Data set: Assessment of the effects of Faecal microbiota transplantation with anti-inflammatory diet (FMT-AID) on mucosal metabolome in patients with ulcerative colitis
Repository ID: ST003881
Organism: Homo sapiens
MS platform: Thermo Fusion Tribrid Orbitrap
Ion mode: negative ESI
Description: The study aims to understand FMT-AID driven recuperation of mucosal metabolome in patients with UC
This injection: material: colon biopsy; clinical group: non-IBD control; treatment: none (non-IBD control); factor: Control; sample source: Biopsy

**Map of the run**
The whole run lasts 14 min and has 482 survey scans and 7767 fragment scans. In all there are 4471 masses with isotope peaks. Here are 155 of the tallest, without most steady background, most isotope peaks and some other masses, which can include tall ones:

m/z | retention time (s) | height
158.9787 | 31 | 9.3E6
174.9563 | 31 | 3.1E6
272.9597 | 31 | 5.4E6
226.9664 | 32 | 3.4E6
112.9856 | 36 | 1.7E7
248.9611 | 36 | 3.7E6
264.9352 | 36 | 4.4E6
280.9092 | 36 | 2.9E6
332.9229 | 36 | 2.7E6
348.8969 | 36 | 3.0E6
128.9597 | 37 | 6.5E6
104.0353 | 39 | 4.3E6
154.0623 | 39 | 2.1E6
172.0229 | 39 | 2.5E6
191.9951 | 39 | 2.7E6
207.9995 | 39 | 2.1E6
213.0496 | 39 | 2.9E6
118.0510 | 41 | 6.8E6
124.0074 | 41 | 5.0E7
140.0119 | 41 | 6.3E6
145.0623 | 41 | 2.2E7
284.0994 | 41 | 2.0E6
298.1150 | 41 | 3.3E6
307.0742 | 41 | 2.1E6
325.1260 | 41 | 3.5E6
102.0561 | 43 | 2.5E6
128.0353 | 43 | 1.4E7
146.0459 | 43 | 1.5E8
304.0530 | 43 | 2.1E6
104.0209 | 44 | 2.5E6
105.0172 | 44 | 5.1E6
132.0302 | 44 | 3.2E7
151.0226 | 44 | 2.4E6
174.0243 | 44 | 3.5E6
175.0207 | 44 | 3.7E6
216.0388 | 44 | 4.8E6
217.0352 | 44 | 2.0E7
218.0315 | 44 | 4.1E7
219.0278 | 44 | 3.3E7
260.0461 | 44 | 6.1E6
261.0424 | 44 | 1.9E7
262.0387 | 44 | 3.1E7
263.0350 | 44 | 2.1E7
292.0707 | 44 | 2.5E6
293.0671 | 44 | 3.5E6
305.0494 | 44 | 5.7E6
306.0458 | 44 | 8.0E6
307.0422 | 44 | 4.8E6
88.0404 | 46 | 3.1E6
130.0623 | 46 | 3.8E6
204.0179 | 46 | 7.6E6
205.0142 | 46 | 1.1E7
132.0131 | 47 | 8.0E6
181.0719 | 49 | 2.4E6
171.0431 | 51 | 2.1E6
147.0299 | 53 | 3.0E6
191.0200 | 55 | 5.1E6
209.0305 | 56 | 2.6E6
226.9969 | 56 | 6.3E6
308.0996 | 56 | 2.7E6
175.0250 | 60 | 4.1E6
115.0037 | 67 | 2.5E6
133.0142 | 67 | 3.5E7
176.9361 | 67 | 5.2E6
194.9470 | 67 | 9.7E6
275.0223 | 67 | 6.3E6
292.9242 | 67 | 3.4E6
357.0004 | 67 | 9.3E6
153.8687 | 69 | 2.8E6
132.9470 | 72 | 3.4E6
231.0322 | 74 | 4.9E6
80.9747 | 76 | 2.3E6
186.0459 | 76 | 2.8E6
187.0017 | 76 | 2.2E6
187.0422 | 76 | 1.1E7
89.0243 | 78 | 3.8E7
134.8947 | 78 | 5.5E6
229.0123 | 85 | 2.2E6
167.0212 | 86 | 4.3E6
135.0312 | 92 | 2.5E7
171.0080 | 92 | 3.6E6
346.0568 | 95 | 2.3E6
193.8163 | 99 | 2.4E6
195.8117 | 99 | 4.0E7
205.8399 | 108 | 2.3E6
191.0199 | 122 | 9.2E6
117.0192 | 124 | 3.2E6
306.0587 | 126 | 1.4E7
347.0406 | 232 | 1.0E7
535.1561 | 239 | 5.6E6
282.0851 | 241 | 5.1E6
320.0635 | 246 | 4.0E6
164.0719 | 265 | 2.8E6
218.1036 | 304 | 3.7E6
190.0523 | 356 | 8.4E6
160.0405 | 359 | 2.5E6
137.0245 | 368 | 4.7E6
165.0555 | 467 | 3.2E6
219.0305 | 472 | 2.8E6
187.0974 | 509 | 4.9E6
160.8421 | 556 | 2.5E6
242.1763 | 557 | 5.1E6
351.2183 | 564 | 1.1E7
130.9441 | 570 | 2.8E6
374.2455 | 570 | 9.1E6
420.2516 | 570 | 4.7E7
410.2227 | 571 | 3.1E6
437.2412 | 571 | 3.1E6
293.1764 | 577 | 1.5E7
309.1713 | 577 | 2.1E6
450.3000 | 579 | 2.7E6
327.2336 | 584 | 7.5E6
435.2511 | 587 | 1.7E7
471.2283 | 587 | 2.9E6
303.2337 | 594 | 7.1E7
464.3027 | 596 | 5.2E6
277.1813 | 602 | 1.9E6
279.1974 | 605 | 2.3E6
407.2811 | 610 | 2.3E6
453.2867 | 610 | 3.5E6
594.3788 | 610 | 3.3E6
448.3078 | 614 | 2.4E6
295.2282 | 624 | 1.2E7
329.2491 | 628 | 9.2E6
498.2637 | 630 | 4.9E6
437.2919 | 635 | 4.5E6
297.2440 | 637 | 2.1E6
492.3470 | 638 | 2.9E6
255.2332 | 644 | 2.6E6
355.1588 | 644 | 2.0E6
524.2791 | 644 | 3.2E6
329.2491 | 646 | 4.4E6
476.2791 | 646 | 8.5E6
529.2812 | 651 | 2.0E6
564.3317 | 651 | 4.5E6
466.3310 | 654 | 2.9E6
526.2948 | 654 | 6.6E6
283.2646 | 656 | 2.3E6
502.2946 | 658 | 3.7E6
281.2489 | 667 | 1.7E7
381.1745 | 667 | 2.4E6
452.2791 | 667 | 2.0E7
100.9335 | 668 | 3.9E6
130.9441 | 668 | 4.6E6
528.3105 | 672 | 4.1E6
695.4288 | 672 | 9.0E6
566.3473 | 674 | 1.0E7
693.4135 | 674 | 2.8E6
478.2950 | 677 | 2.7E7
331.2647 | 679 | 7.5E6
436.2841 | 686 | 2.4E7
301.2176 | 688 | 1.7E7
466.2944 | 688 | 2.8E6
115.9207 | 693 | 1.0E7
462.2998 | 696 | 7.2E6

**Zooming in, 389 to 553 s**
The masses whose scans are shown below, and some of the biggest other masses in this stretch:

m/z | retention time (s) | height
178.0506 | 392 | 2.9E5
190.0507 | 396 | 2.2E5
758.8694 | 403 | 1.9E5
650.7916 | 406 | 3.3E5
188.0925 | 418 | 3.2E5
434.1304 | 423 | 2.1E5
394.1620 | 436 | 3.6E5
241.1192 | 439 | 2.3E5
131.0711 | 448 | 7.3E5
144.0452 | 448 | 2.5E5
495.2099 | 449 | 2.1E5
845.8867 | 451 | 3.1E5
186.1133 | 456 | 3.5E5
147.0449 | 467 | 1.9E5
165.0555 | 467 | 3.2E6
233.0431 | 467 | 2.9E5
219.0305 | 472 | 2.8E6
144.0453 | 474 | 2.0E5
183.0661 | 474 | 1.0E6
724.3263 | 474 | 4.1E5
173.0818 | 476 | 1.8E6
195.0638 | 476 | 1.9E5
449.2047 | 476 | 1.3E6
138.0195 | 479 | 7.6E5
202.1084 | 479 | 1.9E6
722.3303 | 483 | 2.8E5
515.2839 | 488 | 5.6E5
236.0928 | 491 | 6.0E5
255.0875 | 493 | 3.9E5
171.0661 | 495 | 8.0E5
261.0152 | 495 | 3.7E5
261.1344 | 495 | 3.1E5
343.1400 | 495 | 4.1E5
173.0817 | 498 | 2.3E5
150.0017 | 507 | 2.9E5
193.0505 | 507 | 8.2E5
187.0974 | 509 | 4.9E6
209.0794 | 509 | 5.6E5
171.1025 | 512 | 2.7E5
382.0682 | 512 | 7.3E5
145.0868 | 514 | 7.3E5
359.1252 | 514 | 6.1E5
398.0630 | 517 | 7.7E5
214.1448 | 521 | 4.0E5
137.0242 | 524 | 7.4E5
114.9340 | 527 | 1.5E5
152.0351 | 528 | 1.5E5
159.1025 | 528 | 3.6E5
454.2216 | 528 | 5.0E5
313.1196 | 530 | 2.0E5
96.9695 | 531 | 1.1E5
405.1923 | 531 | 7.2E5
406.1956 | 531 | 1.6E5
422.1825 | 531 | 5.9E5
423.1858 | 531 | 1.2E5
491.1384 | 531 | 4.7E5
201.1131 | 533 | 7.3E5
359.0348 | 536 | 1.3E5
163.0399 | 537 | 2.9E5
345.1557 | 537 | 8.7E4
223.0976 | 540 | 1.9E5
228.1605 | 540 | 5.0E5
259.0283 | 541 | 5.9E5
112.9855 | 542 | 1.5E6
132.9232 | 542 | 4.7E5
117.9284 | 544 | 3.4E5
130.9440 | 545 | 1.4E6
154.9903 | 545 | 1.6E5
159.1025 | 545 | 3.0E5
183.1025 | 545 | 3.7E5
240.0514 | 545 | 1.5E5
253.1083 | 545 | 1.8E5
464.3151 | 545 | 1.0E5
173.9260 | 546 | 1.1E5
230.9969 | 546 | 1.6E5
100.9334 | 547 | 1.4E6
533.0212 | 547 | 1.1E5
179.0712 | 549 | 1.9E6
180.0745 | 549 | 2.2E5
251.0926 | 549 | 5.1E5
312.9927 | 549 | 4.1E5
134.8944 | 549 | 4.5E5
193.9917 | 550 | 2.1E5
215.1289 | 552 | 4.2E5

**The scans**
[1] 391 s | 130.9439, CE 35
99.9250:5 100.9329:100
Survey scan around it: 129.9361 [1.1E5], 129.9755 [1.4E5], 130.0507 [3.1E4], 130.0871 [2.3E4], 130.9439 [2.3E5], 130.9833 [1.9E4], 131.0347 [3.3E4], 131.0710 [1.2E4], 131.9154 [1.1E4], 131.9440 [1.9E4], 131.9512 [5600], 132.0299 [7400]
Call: Likely inorganic or metal-containing ion. Estimated probability 0.80.

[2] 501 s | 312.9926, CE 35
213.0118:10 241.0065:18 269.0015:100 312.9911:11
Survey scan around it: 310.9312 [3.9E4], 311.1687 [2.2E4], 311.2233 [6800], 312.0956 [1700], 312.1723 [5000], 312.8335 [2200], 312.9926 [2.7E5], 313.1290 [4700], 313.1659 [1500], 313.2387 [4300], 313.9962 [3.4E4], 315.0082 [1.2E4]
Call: Likely formula C14H6N2O5S ([M-H]-, ion C14H5N2O5S-). Estimated probability 0.72.

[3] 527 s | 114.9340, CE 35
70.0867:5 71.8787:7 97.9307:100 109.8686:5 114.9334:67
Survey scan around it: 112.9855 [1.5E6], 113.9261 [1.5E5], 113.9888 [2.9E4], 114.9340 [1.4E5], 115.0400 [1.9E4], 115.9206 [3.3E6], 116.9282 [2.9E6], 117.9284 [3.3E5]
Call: Likely inorganic or metal-containing ion. Estimated probability 0.65.

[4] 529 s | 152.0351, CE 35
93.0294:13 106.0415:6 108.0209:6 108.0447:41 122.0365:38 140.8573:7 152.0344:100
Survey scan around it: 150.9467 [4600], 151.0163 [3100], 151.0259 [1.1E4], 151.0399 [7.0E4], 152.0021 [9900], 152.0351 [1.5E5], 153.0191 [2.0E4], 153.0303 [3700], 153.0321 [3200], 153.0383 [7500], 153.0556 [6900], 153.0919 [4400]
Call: Likely formula C7H7NO3 ([M-H]-, ion C7H6NO3-).

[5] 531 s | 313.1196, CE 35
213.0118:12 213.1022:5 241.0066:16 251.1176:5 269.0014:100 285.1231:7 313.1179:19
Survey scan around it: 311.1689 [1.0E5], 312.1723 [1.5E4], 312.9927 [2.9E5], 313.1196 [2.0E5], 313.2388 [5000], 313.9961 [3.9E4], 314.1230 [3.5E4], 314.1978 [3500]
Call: Likely formula C17H18N2O4 ([M-H]-, ion C17H17N2O4-). Some main peaks are unassigned, so the spectrum may be mixed. The spectrum may be mixed.

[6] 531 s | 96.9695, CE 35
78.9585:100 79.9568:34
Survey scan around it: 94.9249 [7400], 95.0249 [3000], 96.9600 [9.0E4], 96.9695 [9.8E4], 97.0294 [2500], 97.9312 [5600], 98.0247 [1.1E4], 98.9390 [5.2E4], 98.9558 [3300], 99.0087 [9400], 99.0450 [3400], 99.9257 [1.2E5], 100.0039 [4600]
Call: Likely inorganic or metal-containing ion. Estimated probability 0.65.

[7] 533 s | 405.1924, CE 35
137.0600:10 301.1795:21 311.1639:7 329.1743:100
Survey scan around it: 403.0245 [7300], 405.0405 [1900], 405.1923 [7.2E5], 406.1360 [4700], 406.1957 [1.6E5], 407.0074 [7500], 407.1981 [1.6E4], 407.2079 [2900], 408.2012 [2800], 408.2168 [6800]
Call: Putatively Cortisone (C21H28O5, [M+HCOO]-): CC12CCC(=O)C=C1CCC1C2C(=O)CC2(C)C1CCC2(O)C(=O)CO. Class: Steroids and steroid derivatives.
Fragment ions: 137.0600: C8H9O2- | 301.1795: C19H25O3- | 311.1639: C20H23O3- | 329.1743: C20H25O4-

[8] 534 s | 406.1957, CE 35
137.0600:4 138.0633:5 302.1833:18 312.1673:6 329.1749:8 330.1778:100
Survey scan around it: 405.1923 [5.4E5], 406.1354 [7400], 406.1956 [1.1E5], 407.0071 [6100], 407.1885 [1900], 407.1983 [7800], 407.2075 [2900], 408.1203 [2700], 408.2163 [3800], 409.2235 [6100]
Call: Ion formula C22H29O7-; adduct and structure open. What was isolated is the M+1 isotope of that ion.

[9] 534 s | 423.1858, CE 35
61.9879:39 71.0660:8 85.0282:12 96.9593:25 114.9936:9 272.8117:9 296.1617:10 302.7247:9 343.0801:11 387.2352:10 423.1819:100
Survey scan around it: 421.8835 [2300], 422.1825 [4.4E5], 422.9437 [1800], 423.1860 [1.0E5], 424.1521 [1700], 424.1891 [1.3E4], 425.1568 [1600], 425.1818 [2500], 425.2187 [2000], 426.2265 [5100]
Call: Best ion formula, uncertain: C21H28NO8-. What was isolated is the M+1 isotope of that ion.

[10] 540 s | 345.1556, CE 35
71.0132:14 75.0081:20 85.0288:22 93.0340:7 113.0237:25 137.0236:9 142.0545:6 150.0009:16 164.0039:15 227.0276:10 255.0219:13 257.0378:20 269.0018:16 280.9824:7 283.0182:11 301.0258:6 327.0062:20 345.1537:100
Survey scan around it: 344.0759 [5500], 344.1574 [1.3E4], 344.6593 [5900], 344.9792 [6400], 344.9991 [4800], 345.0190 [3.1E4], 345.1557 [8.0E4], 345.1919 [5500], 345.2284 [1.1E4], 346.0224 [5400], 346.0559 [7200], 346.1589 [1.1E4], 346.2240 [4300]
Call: Ion formula C16H25O8-; adduct and structure open.

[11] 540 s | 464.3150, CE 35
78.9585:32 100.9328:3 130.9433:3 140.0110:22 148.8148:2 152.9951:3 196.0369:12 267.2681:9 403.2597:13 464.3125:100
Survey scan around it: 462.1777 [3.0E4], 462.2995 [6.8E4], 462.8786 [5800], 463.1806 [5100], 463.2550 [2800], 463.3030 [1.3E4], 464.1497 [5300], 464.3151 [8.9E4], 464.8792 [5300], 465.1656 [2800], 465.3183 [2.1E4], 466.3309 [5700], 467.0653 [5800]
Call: Ion formula C23H47NO6P-; adduct and structure open. Estimated probability 1.00. Likely class: Glycerophospholipids.
Fragment ions: 78.9585: O3P- | 140.0110: C2H7NO4P- | 152.9951: C3H6O5P- | 196.0369: C5H11NO5P- | 267.2681: C18H35O- | 403.2597: C21H40O5P- | 464.3125: precursor

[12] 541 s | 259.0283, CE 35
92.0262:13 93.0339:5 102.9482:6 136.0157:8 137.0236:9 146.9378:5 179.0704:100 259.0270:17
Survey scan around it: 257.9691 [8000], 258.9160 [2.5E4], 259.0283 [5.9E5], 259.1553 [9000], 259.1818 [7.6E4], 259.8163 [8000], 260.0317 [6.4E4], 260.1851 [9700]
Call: Likely propyl 4-hydroxybenzoate sulfate, CCCOC(=O)c1ccc(OS(=O)(=O)O)cc1 (C10H12O6S, [M-H]-). Estimated probability 0.76. Likely class: Benzene and substituted derivatives.
Fragment ions: 92.0262: C6H4O-• | 93.0339: C6H5O- | 137.0236: C7H5O3- | 179.0704: C10H11O3- | 259.0270: precursor
Chance of each structure for C10H12O6S [M-H]-: propyl 4-hydroxybenzoate sulfate, CCCOC(=O)c1ccc(OS(=O)(=O)O)cc1 (0.76) | something else (0.24)

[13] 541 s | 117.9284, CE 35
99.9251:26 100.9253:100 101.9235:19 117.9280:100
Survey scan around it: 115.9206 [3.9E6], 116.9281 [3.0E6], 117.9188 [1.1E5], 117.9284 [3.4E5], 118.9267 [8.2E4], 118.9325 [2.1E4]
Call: Likely inorganic or metal-containing ion. This scan alone may not settle the call. Estimated probability 0.78.

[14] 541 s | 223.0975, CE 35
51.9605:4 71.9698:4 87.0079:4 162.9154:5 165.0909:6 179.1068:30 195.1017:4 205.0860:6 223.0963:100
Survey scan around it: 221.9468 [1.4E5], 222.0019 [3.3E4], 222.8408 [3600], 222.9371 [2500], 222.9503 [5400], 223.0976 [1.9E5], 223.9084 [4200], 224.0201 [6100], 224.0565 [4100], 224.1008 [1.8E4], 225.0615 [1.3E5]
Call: Likely formula C12H16O4 ([M-H]-, ion C12H15O4-). Estimated probability 1.00.
Fragment ions: 87.0079: C3H3O3- | 165.0909: C10H13O2- | 179.1068: C11H15O2- | 195.1017: C11H15O3- | 205.0860: C12H13O3- | 223.0963: precursor
Chance of each structure for C12H16O4 [M-H]-: CC1(C)C2CCC1(C)C1(O)C(=O)OC(=O)C21 (0.07) | adamantane-1,3-dicarboxylic acid, O=C(O)C12CC3CC(C1)CC(C(=O)O)(C3)C2 (0.06) | CC1(C(O)=C2C(=O)COC2=O)CCCCC1 (0.06) | Senkyunolide-H, CCCC=C1OC(=O)C2=C1CCC(O)C2O (0.05) | something else (0.76)

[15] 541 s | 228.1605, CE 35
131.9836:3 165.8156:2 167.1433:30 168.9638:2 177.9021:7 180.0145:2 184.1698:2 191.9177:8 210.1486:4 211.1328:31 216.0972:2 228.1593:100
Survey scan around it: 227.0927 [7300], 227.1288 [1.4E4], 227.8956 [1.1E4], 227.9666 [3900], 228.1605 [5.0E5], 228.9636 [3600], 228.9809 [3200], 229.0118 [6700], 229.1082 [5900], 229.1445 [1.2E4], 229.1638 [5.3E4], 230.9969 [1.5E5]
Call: Likely formula C12H23NO3 ([M-H]-, ion C12H22NO3-). Estimated probability 0.96. Likely class: Fatty Acyls.
Fragment ions: 167.1433: C11H19O- | 184.1698: C11H22NO- | 210.1486: C12H20NO2- | 211.1328: C12H19O3- | 228.1593: precursor
Chance of each structure for C12H23NO3 [M-H]-: 12-amino-12-oxododecanoic acid, NC(=O)CCCCCCCCCCC(=O)O (in silico) (0.12) | something else (0.88)

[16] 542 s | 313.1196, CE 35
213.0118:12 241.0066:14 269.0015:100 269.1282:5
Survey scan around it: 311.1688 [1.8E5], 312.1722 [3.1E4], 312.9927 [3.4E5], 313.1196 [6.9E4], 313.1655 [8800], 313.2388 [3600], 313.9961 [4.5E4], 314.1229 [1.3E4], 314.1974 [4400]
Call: Ion formula C17H17N2O4-; adduct and structure open. This scan alone may not settle the call. Some main peaks are unassigned, so the spectrum may be mixed. The spectrum may be mixed.

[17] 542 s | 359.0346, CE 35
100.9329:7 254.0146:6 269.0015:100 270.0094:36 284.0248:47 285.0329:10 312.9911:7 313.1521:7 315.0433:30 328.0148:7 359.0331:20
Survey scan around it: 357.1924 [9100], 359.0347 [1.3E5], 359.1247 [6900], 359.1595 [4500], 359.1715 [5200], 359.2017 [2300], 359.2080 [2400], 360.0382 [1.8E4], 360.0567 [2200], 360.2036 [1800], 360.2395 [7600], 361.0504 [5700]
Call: Losses from the precursor: CO2 to 315.0433, C2H2O3 to 285.0329. Formula candidates: C16H11N2O6S-, score 0.82. The first would be C16H12N2O6S as [M-H]-. If C16H11N2O6S-: fragments: 315.0433 C15H11N2O4S-, 285.0329 C14H9N2O3S-. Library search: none.

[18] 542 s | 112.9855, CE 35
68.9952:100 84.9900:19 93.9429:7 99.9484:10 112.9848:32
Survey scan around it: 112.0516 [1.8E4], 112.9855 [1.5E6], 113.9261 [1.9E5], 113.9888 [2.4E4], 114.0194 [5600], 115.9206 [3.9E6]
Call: Best ion formula, uncertain: C2F3O2-. Estimated probability 0.54.
Fragment ions: 68.9952: CF3- | 84.9900: CF3O- | 112.9848: precursor
Chance of each structure for C2HF3O2 [M-H]-: Trifluoroacetic acid, O=C(O)C(F)(F)F (0.41) | something else (0.59)

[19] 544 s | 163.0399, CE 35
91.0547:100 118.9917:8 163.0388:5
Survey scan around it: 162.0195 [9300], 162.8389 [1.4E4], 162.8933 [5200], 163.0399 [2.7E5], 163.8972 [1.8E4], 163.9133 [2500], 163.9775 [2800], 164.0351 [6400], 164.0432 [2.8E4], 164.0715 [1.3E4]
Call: Likely Phenylpyruvic acid, O=C(O)C(=O)Cc1ccccc1 (C9H8O3, [M-H]-). Estimated probability 0.88. Likely class: Benzene and substituted derivatives.
Fragment ions: 91.0547: C7H7- | 163.0388: precursor
Chance of each structure for C9H8O3 [M-H]-: Phenylpyruvic acid, O=C(O)C(=O)Cc1ccccc1 (0.88) | something else (0.12)

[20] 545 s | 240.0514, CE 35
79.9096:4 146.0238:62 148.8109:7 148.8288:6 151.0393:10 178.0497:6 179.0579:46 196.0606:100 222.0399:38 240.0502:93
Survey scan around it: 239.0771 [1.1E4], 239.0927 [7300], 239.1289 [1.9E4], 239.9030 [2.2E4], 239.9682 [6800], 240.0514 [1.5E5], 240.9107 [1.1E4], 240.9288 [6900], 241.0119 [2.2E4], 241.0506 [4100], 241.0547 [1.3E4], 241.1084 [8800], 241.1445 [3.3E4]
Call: Ion formula C10H10NO6-; adduct and structure open. Estimated probability 0.99.
Fragment ions: 151.0393: C8H7O3- | 178.0497: C9H8NO3- | 179.0579: C9H9NO3-• | 196.0606: C9H10NO4- | 222.0399: C10H8NO5- | 240.0502: precursor

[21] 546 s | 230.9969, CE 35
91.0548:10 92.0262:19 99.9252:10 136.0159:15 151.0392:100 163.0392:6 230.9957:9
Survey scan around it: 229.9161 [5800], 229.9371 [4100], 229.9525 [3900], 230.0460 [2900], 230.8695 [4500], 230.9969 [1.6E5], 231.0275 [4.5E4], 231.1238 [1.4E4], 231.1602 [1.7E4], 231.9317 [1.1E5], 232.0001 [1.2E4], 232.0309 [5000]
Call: Likely formula C8H8O6S ([M-H]-, ion C8H7O6S-). Estimated probability 0.98.
Fragment ions: 91.0548: C7H7- | 92.0262: C6H4O-• | 136.0159: C7H4O3-• | 151.0392: C8H7O3- | 230.9957: precursor
Chance of each structure for C8H8O6S [M-H]-: methyl-4-hydroxybenzoate O-sulfate, COC(=O)c1ccc(OS(=O)(=O)O)cc1 (0.49) | Vanillin-4-sulfate, COc1cc(C=O)ccc1OS(=O)(=O)O (0.04) | COC(=O)c1cccc(OS(=O)(=O)O)c1 (in silico) (0.03) | something else (0.44)

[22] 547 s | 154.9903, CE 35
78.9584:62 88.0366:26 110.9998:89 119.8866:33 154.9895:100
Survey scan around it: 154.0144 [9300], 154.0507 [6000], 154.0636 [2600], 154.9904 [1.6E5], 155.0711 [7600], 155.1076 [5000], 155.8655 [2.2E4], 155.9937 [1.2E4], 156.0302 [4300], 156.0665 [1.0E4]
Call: Best ion formula, uncertain: C6H4O3P-. Estimated probability 0.54.
Fragment ions: 78.9584: O3P- | 154.9895: precursor

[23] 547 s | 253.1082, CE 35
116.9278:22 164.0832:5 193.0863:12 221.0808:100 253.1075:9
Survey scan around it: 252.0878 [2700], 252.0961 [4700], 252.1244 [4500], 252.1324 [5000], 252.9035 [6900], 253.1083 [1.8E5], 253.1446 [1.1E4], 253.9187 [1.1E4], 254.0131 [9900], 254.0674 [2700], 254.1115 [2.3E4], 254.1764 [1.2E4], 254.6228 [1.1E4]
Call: Ion formula C13H17O5-; adduct and structure open. Estimated probability 0.99.
Fragment ions: 193.0863: C11H13O3- | 221.0808: C12H13O4- | 253.1075: precursor

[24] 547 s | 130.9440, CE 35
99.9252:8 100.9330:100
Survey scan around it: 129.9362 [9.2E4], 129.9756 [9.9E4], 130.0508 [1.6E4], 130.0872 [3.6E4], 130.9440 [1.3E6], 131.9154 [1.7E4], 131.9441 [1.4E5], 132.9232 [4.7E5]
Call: Likely inorganic or metal-containing ion. Estimated probability 0.80.

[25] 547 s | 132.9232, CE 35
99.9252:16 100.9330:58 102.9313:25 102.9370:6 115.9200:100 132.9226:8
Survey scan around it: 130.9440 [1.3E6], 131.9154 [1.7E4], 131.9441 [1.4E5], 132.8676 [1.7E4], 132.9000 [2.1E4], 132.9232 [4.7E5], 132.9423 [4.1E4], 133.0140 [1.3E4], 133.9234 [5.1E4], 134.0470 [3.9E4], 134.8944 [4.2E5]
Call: Likely inorganic or metal-containing ion. Estimated probability 0.80.

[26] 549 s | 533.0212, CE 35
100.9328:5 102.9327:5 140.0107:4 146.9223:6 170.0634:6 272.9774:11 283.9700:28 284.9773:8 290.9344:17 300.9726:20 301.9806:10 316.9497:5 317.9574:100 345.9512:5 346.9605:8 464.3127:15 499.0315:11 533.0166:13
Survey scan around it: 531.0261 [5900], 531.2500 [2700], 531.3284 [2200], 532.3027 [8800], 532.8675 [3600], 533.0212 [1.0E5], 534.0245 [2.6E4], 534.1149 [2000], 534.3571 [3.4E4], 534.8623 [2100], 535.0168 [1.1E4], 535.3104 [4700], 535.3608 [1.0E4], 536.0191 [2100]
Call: Likely inorganic or metal-containing ion. Estimated probability 0.65.

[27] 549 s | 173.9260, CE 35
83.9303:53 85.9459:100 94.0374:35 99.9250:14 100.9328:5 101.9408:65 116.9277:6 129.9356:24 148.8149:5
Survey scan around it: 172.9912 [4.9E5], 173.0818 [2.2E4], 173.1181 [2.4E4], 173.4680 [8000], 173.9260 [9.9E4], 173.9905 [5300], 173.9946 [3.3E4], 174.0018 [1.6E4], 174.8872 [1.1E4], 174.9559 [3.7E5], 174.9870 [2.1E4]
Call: Likely inorganic or metal-containing ion. Estimated probability 0.80.

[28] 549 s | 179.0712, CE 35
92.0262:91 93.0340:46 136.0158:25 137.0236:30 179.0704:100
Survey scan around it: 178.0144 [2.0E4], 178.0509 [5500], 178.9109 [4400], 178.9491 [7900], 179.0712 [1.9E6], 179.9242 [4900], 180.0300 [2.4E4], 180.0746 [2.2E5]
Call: [M-H]-, C10H12O3, CCCOC(=O)c1ccc(O)cc1, Propylparaben [level 2] A positional isomer or stereoisomer could give the same spectrum.
Fragment ions: 92.0262: C6H4O-• | 93.0340: C6H5O- | 136.0158: C7H4O3-• | 137.0236: C7H5O3- | 179.0704: precursor

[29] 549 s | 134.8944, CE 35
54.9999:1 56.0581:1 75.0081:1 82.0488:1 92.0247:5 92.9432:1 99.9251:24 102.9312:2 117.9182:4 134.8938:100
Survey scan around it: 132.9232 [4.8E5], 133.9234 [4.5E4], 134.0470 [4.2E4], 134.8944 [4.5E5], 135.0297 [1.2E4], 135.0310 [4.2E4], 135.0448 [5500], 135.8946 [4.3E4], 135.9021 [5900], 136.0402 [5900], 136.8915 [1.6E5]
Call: Likely inorganic or metal-containing ion. Estimated probability 0.80.

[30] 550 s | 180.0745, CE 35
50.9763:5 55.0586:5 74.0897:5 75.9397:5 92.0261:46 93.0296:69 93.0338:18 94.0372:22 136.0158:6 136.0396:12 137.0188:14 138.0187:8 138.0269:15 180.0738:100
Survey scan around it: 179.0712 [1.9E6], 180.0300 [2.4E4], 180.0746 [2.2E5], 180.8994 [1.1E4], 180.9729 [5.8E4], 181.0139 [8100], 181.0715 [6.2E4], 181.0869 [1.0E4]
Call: Best ion formula, uncertain: C10H11O3-. What was isolated is the M+1 isotope of that ion.

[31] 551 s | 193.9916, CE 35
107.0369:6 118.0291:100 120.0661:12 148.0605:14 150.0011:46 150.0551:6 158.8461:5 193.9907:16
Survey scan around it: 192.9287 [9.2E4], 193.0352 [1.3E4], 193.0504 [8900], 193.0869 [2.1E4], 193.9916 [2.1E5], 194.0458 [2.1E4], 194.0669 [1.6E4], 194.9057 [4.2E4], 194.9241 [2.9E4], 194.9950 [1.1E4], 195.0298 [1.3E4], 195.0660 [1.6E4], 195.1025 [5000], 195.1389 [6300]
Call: Best ion formula, uncertain: C8H4NO3S-. Estimated probability 0.57.
Fragment ions: 118.0291: C7H4NO- | 150.0011: C7H4NOS- | 193.9907: precursor

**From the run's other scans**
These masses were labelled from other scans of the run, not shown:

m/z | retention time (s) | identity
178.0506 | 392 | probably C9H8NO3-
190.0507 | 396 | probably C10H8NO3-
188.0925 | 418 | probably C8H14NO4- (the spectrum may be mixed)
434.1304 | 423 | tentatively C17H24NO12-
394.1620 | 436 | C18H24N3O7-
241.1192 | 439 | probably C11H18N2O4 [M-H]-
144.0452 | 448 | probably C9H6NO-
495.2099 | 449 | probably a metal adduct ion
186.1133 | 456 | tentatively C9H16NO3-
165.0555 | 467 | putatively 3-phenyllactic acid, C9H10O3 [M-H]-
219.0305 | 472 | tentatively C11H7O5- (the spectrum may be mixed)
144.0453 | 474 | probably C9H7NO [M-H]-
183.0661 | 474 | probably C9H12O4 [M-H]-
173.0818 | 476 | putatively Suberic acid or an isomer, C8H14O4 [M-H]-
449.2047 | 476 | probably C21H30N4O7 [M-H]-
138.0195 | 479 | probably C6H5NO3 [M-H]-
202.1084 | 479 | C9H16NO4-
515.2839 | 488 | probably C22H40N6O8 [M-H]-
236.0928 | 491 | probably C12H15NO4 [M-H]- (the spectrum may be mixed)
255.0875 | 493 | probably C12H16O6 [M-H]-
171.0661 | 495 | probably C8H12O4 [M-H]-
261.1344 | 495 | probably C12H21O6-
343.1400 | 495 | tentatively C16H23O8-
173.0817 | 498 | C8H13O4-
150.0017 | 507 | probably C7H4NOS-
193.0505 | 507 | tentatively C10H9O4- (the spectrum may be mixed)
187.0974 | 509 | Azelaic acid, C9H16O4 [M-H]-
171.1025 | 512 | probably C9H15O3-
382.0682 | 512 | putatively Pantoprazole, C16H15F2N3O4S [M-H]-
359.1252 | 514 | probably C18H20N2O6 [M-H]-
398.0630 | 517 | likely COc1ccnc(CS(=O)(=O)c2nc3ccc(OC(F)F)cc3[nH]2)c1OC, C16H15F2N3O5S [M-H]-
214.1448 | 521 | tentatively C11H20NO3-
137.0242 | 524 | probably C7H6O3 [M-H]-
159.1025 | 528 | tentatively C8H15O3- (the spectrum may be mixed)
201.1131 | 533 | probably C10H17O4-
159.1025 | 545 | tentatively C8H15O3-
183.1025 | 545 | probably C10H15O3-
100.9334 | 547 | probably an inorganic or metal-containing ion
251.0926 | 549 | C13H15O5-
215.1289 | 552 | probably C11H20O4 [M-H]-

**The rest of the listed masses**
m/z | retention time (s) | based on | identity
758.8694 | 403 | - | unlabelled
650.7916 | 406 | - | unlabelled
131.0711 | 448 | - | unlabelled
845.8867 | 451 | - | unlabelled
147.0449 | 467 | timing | probably [M-H-H2O]- of the molecule that gives 165.0555 (putatively 3-phenyllactic acid)
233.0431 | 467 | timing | probably [M-H+HCOONa]- of the molecule that gives 165.0555 (putatively 3-phenyllactic acid)
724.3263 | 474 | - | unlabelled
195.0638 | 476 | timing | probably [M+Na-2H]- of the molecule that gives 173.0818 (putatively Suberic acid or an isomer)
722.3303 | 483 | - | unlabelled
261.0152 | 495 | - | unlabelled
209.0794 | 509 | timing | probably [M+Na-2H]- of the molecule that gives 187.0974 (Azelaic acid)
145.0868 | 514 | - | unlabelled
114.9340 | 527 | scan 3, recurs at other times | probably an inorganic or metal-containing ion (perhaps background, or a peak's tail)
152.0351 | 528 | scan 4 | probably C7H7NO3 [M-H]-
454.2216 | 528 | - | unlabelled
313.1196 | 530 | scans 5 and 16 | probably C17H18N2O4 [M-H]- (the spectrum may be mixed)
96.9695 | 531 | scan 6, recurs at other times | probably an inorganic or metal-containing ion (perhaps background, or a peak's tail)
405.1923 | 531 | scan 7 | putatively Cortisone, C21H28O5 [M+HCOO]-
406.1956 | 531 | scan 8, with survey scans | probably an isotope peak of 405.1923
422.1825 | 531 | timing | probably [M+NO3]- of the molecule that gives 405.1923 (putatively Cortisone)
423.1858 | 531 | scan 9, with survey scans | probably an isotope peak of 422.1825
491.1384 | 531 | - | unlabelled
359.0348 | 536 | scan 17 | unlabelled
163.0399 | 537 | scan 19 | likely Phenylpyruvic acid, C9H8O3 [M-H]-
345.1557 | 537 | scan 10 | probably C16H25O8-
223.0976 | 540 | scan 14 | probably C12H16O4 [M-H]-
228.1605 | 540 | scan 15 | probably C12H23NO3 [M-H]-
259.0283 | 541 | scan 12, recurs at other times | likely propyl 4-hydroxybenzoate sulfate, C10H12O6S [M-H]- (perhaps background, or a peak's tail)
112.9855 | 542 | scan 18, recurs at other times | tentatively C2F3O2- (perhaps background, or a peak's tail)
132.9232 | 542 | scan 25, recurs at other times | probably an inorganic or metal-containing ion (perhaps background, or a peak's tail)
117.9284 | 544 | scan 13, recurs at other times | probably an inorganic or metal-containing ion (perhaps background, or a peak's tail)
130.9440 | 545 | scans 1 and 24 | probably an inorganic or metal-containing ion
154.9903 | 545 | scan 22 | tentatively C6H4O3P-
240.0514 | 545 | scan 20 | C10H10NO6-
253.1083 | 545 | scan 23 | C13H17O5-
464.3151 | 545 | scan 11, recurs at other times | C23H47NO6P- (perhaps background, or a peak's tail)
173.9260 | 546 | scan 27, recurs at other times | probably an inorganic or metal-containing ion (perhaps background, or a peak's tail)
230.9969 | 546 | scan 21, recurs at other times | probably C8H8O6S [M-H]- (perhaps background, or a peak's tail)
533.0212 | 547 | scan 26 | probably an inorganic or metal-containing ion
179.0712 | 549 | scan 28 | putatively Propylparaben, C10H12O3 [M-H]-
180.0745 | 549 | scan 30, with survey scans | probably an isotope peak of 179.0712
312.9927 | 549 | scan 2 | probably C14H6N2O5S [M-H]-
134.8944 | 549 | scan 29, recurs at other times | probably an inorganic or metal-containing ion (perhaps background, or a peak's tail)
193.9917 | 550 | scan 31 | tentatively C8H4NO3S-

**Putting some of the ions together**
- At 467 s, 3 masses probably come from one molecule, putatively 3-phenyllactic acid (C9H10O3): 165.0555 [M-H]-, 233.0431 [M-H+HCOONa]- and 147.0449 [M-H-H2O]-.
- At 476 s, 2 masses probably come from one molecule, putatively Suberic acid or an isomer (C8H14O4): 173.0818 [M-H]- and 195.0638 [M+Na-2H]-.
- At 509 s, 2 masses probably come from one molecule, Azelaic acid (C9H16O4): 187.0974 [M-H]- and 209.0794 [M+Na-2H]-.
- At 531 s, 2 masses probably come from one molecule, putatively Cortisone (C21H28O5): 405.1923 [M+HCOO]- and 422.1825 [M+NO3]-.